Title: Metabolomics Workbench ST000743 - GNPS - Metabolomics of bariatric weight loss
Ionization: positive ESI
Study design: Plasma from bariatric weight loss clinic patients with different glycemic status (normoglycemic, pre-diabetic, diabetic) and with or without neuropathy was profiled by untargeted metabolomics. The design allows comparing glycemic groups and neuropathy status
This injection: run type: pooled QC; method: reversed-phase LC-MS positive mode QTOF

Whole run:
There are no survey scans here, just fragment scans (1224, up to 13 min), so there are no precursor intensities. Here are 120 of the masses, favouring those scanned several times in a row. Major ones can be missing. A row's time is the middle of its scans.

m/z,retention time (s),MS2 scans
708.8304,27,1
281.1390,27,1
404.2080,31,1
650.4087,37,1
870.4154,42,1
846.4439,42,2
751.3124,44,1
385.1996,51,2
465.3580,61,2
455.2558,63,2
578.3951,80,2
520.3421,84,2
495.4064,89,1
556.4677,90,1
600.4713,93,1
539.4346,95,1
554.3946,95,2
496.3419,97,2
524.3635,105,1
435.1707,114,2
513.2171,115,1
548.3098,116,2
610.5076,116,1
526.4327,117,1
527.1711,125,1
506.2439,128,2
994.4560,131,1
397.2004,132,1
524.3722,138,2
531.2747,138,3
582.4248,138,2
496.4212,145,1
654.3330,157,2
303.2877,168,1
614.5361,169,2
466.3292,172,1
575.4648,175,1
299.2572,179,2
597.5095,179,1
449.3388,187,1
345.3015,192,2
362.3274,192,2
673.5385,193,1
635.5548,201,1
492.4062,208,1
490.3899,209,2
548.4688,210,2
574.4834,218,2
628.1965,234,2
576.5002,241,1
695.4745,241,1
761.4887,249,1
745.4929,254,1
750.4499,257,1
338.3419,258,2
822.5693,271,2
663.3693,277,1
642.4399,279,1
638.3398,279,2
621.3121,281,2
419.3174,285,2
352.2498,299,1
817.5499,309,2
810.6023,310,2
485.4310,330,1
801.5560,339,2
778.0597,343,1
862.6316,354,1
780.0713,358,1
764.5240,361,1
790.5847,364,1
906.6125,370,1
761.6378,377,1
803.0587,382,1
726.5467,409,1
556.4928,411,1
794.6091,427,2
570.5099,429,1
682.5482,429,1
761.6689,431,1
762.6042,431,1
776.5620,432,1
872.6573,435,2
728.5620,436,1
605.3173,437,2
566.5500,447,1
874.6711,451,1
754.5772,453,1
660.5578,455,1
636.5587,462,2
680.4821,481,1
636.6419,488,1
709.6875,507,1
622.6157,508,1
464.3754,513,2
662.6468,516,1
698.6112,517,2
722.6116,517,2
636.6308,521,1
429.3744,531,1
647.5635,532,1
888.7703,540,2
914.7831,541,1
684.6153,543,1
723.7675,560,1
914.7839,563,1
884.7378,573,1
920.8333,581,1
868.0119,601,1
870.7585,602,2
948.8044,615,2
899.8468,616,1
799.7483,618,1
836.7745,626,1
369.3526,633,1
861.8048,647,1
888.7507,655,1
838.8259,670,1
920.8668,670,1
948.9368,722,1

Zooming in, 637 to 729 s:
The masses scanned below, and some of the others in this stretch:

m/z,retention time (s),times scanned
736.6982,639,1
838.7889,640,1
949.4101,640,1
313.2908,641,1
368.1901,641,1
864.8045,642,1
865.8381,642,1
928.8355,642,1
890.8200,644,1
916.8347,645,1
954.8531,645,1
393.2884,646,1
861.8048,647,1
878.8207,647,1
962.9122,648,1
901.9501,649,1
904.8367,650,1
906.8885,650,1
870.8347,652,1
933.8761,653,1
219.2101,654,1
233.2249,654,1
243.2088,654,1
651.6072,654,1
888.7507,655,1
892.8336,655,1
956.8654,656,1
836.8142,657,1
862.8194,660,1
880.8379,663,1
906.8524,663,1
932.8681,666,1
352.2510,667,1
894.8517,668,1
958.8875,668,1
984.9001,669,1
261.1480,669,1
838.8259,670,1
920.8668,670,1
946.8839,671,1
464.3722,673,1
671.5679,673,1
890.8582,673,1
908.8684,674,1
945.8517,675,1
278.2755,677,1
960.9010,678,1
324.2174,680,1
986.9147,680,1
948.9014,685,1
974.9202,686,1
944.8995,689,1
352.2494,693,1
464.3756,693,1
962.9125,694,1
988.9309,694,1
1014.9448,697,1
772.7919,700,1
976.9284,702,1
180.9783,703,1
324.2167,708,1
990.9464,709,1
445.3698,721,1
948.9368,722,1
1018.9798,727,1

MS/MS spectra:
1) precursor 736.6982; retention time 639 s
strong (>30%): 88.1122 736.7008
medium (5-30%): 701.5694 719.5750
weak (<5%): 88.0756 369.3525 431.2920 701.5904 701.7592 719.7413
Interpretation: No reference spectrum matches. Candidate ion formulas, none certain: C50H90NO2+ 0.30. Low-mass fragments fit 88.1122 C5H14N+, 88.0756 C4H10NO+.

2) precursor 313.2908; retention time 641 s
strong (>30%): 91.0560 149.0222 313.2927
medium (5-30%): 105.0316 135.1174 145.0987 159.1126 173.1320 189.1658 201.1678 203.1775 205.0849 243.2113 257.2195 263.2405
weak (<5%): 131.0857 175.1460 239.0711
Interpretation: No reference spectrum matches. No formula scored well. Low-mass fragments fit 135.1174 C10H15+, 131.0857 C10H11+.

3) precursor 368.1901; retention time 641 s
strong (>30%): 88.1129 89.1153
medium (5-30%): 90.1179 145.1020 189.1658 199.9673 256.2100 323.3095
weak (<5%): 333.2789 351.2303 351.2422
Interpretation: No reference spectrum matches. No formula scored well. Low-mass fragments fit 145.1020 C11H13+, 88.1129 C5H14N+.

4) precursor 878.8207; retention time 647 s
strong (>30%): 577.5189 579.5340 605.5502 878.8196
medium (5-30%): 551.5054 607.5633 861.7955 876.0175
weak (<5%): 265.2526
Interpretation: Lipid: TG 52:1 (C55H104O6, [M+NH4]+).
Fragment ions: m/z 878.8196 C55H108NO6+ precursor | m/z 607.5633 C39H75O4+ | m/z 605.5502 C39H73O4+ | m/z 579.5340 C37H71O4+ | m/z 577.5189 C37H69O4+ | m/z 551.5054 C35H67O4+ | m/z 265.2526 C18H33O+

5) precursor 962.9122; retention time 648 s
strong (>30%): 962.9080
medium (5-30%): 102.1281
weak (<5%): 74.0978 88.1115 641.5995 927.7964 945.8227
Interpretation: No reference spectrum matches. No formula scored well. Low-mass fragments fit 102.1281 C6H16N+, 88.1115 C5H14N+.

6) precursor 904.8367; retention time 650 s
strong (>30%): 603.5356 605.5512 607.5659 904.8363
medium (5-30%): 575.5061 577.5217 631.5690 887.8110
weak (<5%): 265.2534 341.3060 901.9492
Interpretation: [M+NH4]+ of TG 54:2, C57H106O6 (rule-based lipid annotation).
Fragment ions: m/z 904.8363 C57H110NO6+ precursor | m/z 887.8110 C57H107O6+ loss of NH3 | m/z 631.5690 C41H75O4+ | m/z 607.5659 C39H75O4+ | m/z 605.5512 C39H73O4+ | m/z 603.5356 C39H71O4+ | m/z 577.5217 C37H69O4+ | m/z 575.5061 C37H67O4+ | m/z 265.2534 C18H33O+

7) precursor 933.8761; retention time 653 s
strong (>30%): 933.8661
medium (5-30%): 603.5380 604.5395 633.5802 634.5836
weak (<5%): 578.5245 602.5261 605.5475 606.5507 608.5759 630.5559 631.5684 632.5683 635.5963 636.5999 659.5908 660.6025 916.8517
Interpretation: Tentative composition C59H114NO6+. The selected precursor is its M+1 isotope peak. (p = 0.73)

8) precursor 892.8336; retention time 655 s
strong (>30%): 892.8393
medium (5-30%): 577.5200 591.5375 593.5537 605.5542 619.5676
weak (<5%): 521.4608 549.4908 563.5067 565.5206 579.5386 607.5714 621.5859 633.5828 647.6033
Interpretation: [M+NH4]+ of TG 53:1, C56H106O6 (rule-based lipid annotation).
Fragment ions: m/z 892.8393 C56H110NO6+ precursor | m/z 633.5828 C41H77O4+ | m/z 619.5676 C40H75O4+ | m/z 593.5537 C38H73O4+ | m/z 591.5375 C38H71O4+ | m/z 577.5200 C37H69O4+ | m/z 549.4908 C35H65O4+

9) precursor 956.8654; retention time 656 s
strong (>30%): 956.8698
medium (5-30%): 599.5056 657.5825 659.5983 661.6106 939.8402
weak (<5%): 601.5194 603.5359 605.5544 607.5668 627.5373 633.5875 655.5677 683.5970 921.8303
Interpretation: Lipid: TG 58:4 (C61H110O6, [M+NH4]+).
Fragment ions: m/z 956.8698 C61H114NO6+ precursor | m/z 939.8402 C61H111O6+ loss of NH3 | m/z 921.8303 C61H109O5+ loss of H2O + NH3 | m/z 683.5970 C45H79O4+ | m/z 661.6106 C43H81O4+ | m/z 659.5983 C43H79O4+ | m/z 657.5825 C43H77O4+ | m/z 655.5677 C43H75O4+ | m/z 627.5373 C41H71O4+ | m/z 607.5668 C39H75O4+ | m/z 601.5194 C39H69O4+ | m/z 599.5056 C39H67O4+

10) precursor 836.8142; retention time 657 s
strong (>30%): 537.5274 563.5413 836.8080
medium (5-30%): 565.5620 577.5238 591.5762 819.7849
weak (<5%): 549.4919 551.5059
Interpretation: C53H102O5, seen as [M+NH4]+: TG O-50:1. Only the total of carbons and double bonds is known. Class: ether triacylglycerol.
Fragment ions: m/z 836.8080 C53H106NO5+ precursor | m/z 563.5413 C37H71O3+ | m/z 551.5059 C35H67O4+

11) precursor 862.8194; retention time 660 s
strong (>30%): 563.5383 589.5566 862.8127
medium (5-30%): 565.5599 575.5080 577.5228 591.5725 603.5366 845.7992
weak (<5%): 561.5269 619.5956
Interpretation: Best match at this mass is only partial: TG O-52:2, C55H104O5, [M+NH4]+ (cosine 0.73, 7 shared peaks). No formula scored well.

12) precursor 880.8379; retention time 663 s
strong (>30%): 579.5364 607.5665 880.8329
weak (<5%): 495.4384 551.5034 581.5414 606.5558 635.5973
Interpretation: triacylglycerol; TG 52:0; C55H106O6; [M+NH4]+.
Fragment ions: m/z 880.8329 C55H110NO6+ precursor | m/z 635.5973 C41H79O4+ | m/z 607.5665 C39H75O4+ | m/z 579.5364 C37H71O4+ | m/z 551.5034 C35H67O4+

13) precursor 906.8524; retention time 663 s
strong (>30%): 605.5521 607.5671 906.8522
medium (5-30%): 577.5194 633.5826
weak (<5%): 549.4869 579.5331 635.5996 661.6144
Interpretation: triacylglycerol; TG 54:1; C57H108O6; [M+NH4]+.
Fragment ions: m/z 906.8522 C57H112NO6+ precursor | m/z 635.5996 C41H79O4+ | m/z 633.5826 C41H77O4+ | m/z 607.5671 C39H75O4+ | m/z 605.5521 C39H73O4+ | m/z 577.5194 C37H69O4+

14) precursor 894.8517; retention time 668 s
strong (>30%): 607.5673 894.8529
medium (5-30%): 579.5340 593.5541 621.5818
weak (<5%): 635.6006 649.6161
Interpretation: triacylglycerol; TG 53:0; C56H108O6; [M+NH4]+.
Fragment ions: m/z 894.8529 C56H112NO6+ precursor | m/z 649.6161 C42H81O4+ | m/z 621.5818 C40H77O4+ | m/z 607.5673 C39H75O4+ | m/z 579.5340 C37H71O4+

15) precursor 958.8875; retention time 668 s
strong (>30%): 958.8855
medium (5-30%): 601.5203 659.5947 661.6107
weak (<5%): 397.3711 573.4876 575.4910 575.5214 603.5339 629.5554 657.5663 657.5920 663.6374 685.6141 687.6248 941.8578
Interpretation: Lipid: TG 58:3 (C61H112O6, [M+NH4]+).
Fragment ions: m/z 958.8855 C61H116NO6+ precursor | m/z 941.8578 C61H113O6+ loss of NH3 | m/z 687.6248 C45H83O4+ | m/z 685.6141 C45H81O4+ | m/z 661.6107 C43H81O4+ | m/z 659.5947 C43H79O4+ | m/z 603.5339 C39H71O4+ | m/z 601.5203 C39H69O4+ | m/z 573.4876 C37H65O4+

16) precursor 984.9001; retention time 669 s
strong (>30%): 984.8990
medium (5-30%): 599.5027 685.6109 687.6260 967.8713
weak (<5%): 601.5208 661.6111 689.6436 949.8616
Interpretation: Lipid: TG 60:4 (C63H114O6, [M+NH4]+).
Fragment ions: m/z 984.8990 C63H118NO6+ precursor | m/z 967.8713 C63H115O6+ loss of NH3 | m/z 689.6436 C45H85O4+ | m/z 687.6260 C45H83O4+ | m/z 685.6109 C45H81O4+ | m/z 661.6111 C43H81O4+ | m/z 601.5208 C39H69O4+ | m/z 599.5027 C39H67O4+

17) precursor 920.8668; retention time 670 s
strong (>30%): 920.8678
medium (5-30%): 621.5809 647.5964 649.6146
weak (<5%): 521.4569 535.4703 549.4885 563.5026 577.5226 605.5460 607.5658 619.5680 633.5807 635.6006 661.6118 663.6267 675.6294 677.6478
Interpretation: Level 3: TG 55:1 | C58H110O6 | [M+NH4]+.
Fragment ions: m/z 920.8678 C58H114NO6+ precursor | m/z 677.6478 C44H85O4+ | m/z 675.6294 C44H83O4+ | m/z 663.6267 C43H83O4+ | m/z 661.6118 C43H81O4+ | m/z 649.6146 C42H81O4+ | m/z 647.5964 C42H79O4+ | m/z 635.6006 C41H79O4+ | m/z 633.5807 C41H77O4+ | m/z 621.5809 C40H77O4+ | m/z 619.5680 C40H75O4+ | m/z 607.5658 C39H75O4+ | m/z 605.5460 C39H73O4+ | m/z 563.5026 C36H67O4+ | m/z 549.4885 C35H65O4+ | m/z 535.4703 C34H63O4+ | m/z 521.4569 C33H61O4+

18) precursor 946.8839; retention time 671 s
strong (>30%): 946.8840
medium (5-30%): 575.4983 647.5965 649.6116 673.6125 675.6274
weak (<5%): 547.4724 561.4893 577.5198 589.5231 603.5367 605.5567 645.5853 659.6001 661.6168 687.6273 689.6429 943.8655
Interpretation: [M+NH4]+ of TG 57:2, C60H112O6 (rule-based lipid annotation).
Fragment ions: m/z 946.8840 C60H116NO6+ precursor | m/z 689.6429 C45H85O4+ | m/z 687.6273 C45H83O4+ | m/z 675.6274 C44H83O4+ | m/z 673.6125 C44H81O4+ | m/z 659.6001 C43H79O4+ | m/z 649.6116 C42H81O4+ | m/z 647.5965 C42H79O4+ | m/z 603.5367 C39H71O4+ | m/z 577.5198 C37H69O4+ | m/z 561.4893 C36H65O4+ | m/z 547.4724 C35H63O4+

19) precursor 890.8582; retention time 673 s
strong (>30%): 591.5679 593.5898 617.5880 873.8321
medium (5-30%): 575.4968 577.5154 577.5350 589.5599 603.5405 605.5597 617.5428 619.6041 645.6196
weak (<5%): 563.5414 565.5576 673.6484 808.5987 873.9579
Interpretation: Tentative composition C57H112NO5+.
Fragment ions: m/z 673.6484 C45H85O3+ | m/z 645.6196 C43H81O3+ | m/z 619.6041 C41H79O3+ | m/z 617.5880 C41H77O3+ | m/z 593.5898 C39H77O3+ | m/z 591.5679 C39H75O3+ | m/z 577.5154 C37H69O4+

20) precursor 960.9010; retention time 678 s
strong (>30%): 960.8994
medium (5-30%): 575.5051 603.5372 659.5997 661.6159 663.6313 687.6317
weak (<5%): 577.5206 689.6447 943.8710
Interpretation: Lipid: TG 58:2 (C61H114O6, [M+NH4]+).
Fragment ions: m/z 960.8994 C61H118NO6+ precursor | m/z 943.8710 C61H115O6+ loss of NH3 | m/z 689.6447 C45H85O4+ | m/z 687.6317 C45H83O4+ | m/z 663.6313 C43H83O4+ | m/z 661.6159 C43H81O4+ | m/z 659.5997 C43H79O4+ | m/z 603.5372 C39H71O4+ | m/z 575.5051 C37H67O4+

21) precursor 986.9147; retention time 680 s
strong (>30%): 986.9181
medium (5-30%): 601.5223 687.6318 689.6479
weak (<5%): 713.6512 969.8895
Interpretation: triacylglycerol; TG 60:3; C63H116O6; [M+NH4]+.
Fragment ions: m/z 986.9181 C63H120NO6+ precursor | m/z 969.8895 C63H117O6+ loss of NH3 | m/z 689.6479 C45H85O4+ | m/z 687.6318 C45H83O4+ | m/z 601.5223 C39H69O4+

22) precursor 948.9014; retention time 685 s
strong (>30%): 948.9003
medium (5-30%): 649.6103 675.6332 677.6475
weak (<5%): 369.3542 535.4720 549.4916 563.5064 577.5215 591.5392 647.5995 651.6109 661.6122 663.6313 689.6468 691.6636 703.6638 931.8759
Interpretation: Lipid: TG 57:1 (C60H114O6, [M+NH4]+).
Fragment ions: m/z 948.9003 C60H118NO6+ precursor | m/z 703.6638 C46H87O4+ | m/z 691.6636 C45H87O4+ | m/z 689.6468 C45H85O4+ | m/z 677.6475 C44H85O4+ | m/z 663.6313 C43H83O4+ | m/z 661.6122 C43H81O4+ | m/z 649.6103 C42H81O4+ | m/z 647.5995 C42H79O4+ | m/z 577.5215 C37H69O4+ | m/z 563.5064 C36H67O4+ | m/z 535.4720 C34H63O4+

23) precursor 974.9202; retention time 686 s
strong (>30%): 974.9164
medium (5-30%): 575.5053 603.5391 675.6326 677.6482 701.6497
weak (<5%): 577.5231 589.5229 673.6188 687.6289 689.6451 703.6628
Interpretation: Ion formula C62H120NO6+; adduct and structure open. (p = 1.00). Likely class: Glycerolipids.
Fragment ions: m/z 974.9164 C62H120NO6+ precursor | m/z 703.6628 C46H87O4+ | m/z 689.6451 C45H85O4+ | m/z 687.6289 C45H83O4+ | m/z 575.5053 C37H67O4+

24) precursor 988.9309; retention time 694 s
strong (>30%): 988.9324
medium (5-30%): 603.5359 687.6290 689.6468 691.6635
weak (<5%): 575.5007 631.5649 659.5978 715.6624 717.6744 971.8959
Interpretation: [M+NH4]+ of TG 60:2, C63H118O6 (rule-based lipid annotation).
Fragment ions: m/z 988.9324 C63H122NO6+ precursor | m/z 717.6744 C47H89O4+ | m/z 715.6624 C47H87O4+ | m/z 691.6635 C45H87O4+ | m/z 689.6468 C45H85O4+ | m/z 687.6290 C45H83O4+ | m/z 659.5978 C43H79O4+ | m/z 631.5649 C41H75O4+ | m/z 603.5359 C39H71O4+ | m/z 575.5007 C37H67O4+

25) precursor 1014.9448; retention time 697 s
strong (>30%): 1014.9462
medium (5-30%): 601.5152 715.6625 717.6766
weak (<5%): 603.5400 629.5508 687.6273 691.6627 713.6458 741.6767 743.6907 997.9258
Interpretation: triacylglycerol; TG 62:3; C65H120O6; [M+NH4]+.
Fragment ions: m/z 1014.9462 C65H124NO6+ precursor | m/z 743.6907 C49H91O4+ | m/z 741.6767 C49H89O4+ | m/z 717.6766 C47H89O4+ | m/z 715.6625 C47H87O4+ | m/z 713.6458 C47H85O4+ | m/z 629.5508 C41H73O4+ | m/z 601.5152 C39H69O4+

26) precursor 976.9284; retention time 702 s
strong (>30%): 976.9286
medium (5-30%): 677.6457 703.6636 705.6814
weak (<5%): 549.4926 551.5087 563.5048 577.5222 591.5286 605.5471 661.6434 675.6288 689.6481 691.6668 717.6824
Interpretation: Level 3: TG 59:1 | C62H118O6 | [M+NH4]+.
Fragment ions: m/z 976.9286 C62H122NO6+ precursor | m/z 703.6636 C46H87O4+ | m/z 689.6481 C45H85O4+ | m/z 677.6457 C44H85O4+ | m/z 675.6288 C44H83O4+ | m/z 605.5471 C39H73O4+ | m/z 577.5222 C37H69O4+ | m/z 563.5048 C36H67O4+

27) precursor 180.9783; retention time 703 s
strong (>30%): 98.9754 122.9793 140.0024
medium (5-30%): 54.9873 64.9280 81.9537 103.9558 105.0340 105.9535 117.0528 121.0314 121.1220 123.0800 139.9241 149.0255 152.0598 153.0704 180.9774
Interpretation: Likely inorganic or metal-containing ion. (p = 0.80)

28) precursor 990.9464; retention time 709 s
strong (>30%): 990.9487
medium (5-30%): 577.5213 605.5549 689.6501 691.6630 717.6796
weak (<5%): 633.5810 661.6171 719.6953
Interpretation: Level 3: TG 60:1 | C63H120O6 | [M+NH4]+. Only the total of carbons and double bonds is known.
Fragment ions: m/z 990.9487 C63H124NO6+ precursor | m/z 719.6953 C47H91O4+ | m/z 691.6630 C45H87O4+ | m/z 633.5810 C41H77O4+ | m/z 577.5213 C37H69O4+

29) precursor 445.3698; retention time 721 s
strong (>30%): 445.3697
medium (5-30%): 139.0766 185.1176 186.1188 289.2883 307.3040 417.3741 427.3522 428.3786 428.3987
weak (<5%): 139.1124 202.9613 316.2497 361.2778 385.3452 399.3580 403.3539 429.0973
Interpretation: Tentative composition C29H49O3+. This spectrum alone may not be enough to confirm it.

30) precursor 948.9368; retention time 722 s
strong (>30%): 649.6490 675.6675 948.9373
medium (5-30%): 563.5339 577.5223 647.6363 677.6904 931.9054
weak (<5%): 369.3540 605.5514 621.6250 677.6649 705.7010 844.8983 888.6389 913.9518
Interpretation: Tentative composition C61H122NO5+.
Fragment ions: m/z 948.9373 C61H122NO5+ precursor | m/z 931.9054 C61H119O5+ loss of NH3 | m/z 675.6675 C45H87O3+ | m/z 649.6490 C43H85O3+ | m/z 647.6363 C43H83O3+

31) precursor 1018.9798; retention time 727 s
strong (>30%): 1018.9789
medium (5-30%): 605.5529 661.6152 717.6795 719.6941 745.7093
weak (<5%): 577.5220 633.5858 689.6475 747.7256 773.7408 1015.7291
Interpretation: Lipid: TG 62:1 (C65H124O6, [M+NH4]+).
Fragment ions: m/z 1018.9789 C65H128NO6+ precursor | m/z 747.7256 C49H95O4+ | m/z 745.7093 C49H93O4+ | m/z 719.6941 C47H91O4+ | m/z 717.6795 C47H89O4+ | m/z 689.6475 C45H85O4+ | m/z 661.6152 C43H81O4+ | m/z 605.5529 C39H73O4+ | m/z 577.5220 C37H69O4+

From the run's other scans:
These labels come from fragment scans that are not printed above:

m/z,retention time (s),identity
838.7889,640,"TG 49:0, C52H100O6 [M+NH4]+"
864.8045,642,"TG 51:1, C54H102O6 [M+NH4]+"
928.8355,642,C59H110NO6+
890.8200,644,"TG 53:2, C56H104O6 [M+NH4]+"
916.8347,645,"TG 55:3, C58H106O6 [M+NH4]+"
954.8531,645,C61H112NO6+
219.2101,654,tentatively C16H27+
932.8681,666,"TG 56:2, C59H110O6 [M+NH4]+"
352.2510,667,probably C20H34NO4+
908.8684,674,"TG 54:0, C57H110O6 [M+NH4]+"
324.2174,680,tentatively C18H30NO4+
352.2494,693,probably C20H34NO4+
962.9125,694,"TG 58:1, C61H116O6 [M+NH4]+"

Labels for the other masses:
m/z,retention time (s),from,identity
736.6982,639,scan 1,not assigned
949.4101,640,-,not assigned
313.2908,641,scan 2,not assigned
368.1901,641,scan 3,not assigned
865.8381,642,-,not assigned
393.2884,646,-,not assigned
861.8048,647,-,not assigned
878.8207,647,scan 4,"TG 52:1, C55H104O6 [M+NH4]+"
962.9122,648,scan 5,not assigned
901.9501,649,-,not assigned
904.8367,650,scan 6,"TG 54:2, C57H106O6 [M+NH4]+"
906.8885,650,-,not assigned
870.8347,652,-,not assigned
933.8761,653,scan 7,perhaps an isotope peak of C59H114NO6+
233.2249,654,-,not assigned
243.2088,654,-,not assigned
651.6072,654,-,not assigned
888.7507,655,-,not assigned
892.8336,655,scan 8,"TG 53:1, C56H106O6 [M+NH4]+"
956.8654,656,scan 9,"TG 58:4, C61H110O6 [M+NH4]+"
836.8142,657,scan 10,"putatively TG O-50:1, C53H102O5 [M+NH4]+"
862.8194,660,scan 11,not assigned
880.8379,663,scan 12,"TG 52:0, C55H106O6 [M+NH4]+"
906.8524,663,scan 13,"TG 54:1, C57H108O6 [M+NH4]+"
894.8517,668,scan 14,"TG 53:0, C56H108O6 [M+NH4]+"
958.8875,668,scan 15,"TG 58:3, C61H112O6 [M+NH4]+"
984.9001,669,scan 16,"TG 60:4, C63H114O6 [M+NH4]+"
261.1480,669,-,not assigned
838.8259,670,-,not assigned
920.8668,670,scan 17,"TG 55:1, C58H110O6 [M+NH4]+"
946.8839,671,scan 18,"TG 57:2, C60H112O6 [M+NH4]+"
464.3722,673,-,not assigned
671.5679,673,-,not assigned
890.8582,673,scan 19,tentatively C57H112NO5+
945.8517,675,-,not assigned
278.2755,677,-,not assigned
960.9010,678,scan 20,"TG 58:2, C61H114O6 [M+NH4]+"
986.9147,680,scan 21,"TG 60:3, C63H116O6 [M+NH4]+"
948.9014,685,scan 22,"TG 57:1, C60H114O6 [M+NH4]+"
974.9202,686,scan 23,C62H120NO6+
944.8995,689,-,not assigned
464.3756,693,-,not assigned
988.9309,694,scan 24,"TG 60:2, C63H118O6 [M+NH4]+"
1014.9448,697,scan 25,"TG 62:3, C65H120O6 [M+NH4]+"
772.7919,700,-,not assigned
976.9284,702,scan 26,"TG 59:1, C62H118O6 [M+NH4]+"
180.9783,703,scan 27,probably an inorganic or metal-containing ion
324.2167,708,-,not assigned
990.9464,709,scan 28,"TG 60:1, C63H120O6 [M+NH4]+"
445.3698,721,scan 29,tentatively C29H49O3+
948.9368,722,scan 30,tentatively C61H122NO5+
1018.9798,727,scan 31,"TG 62:1, C65H124O6 [M+NH4]+"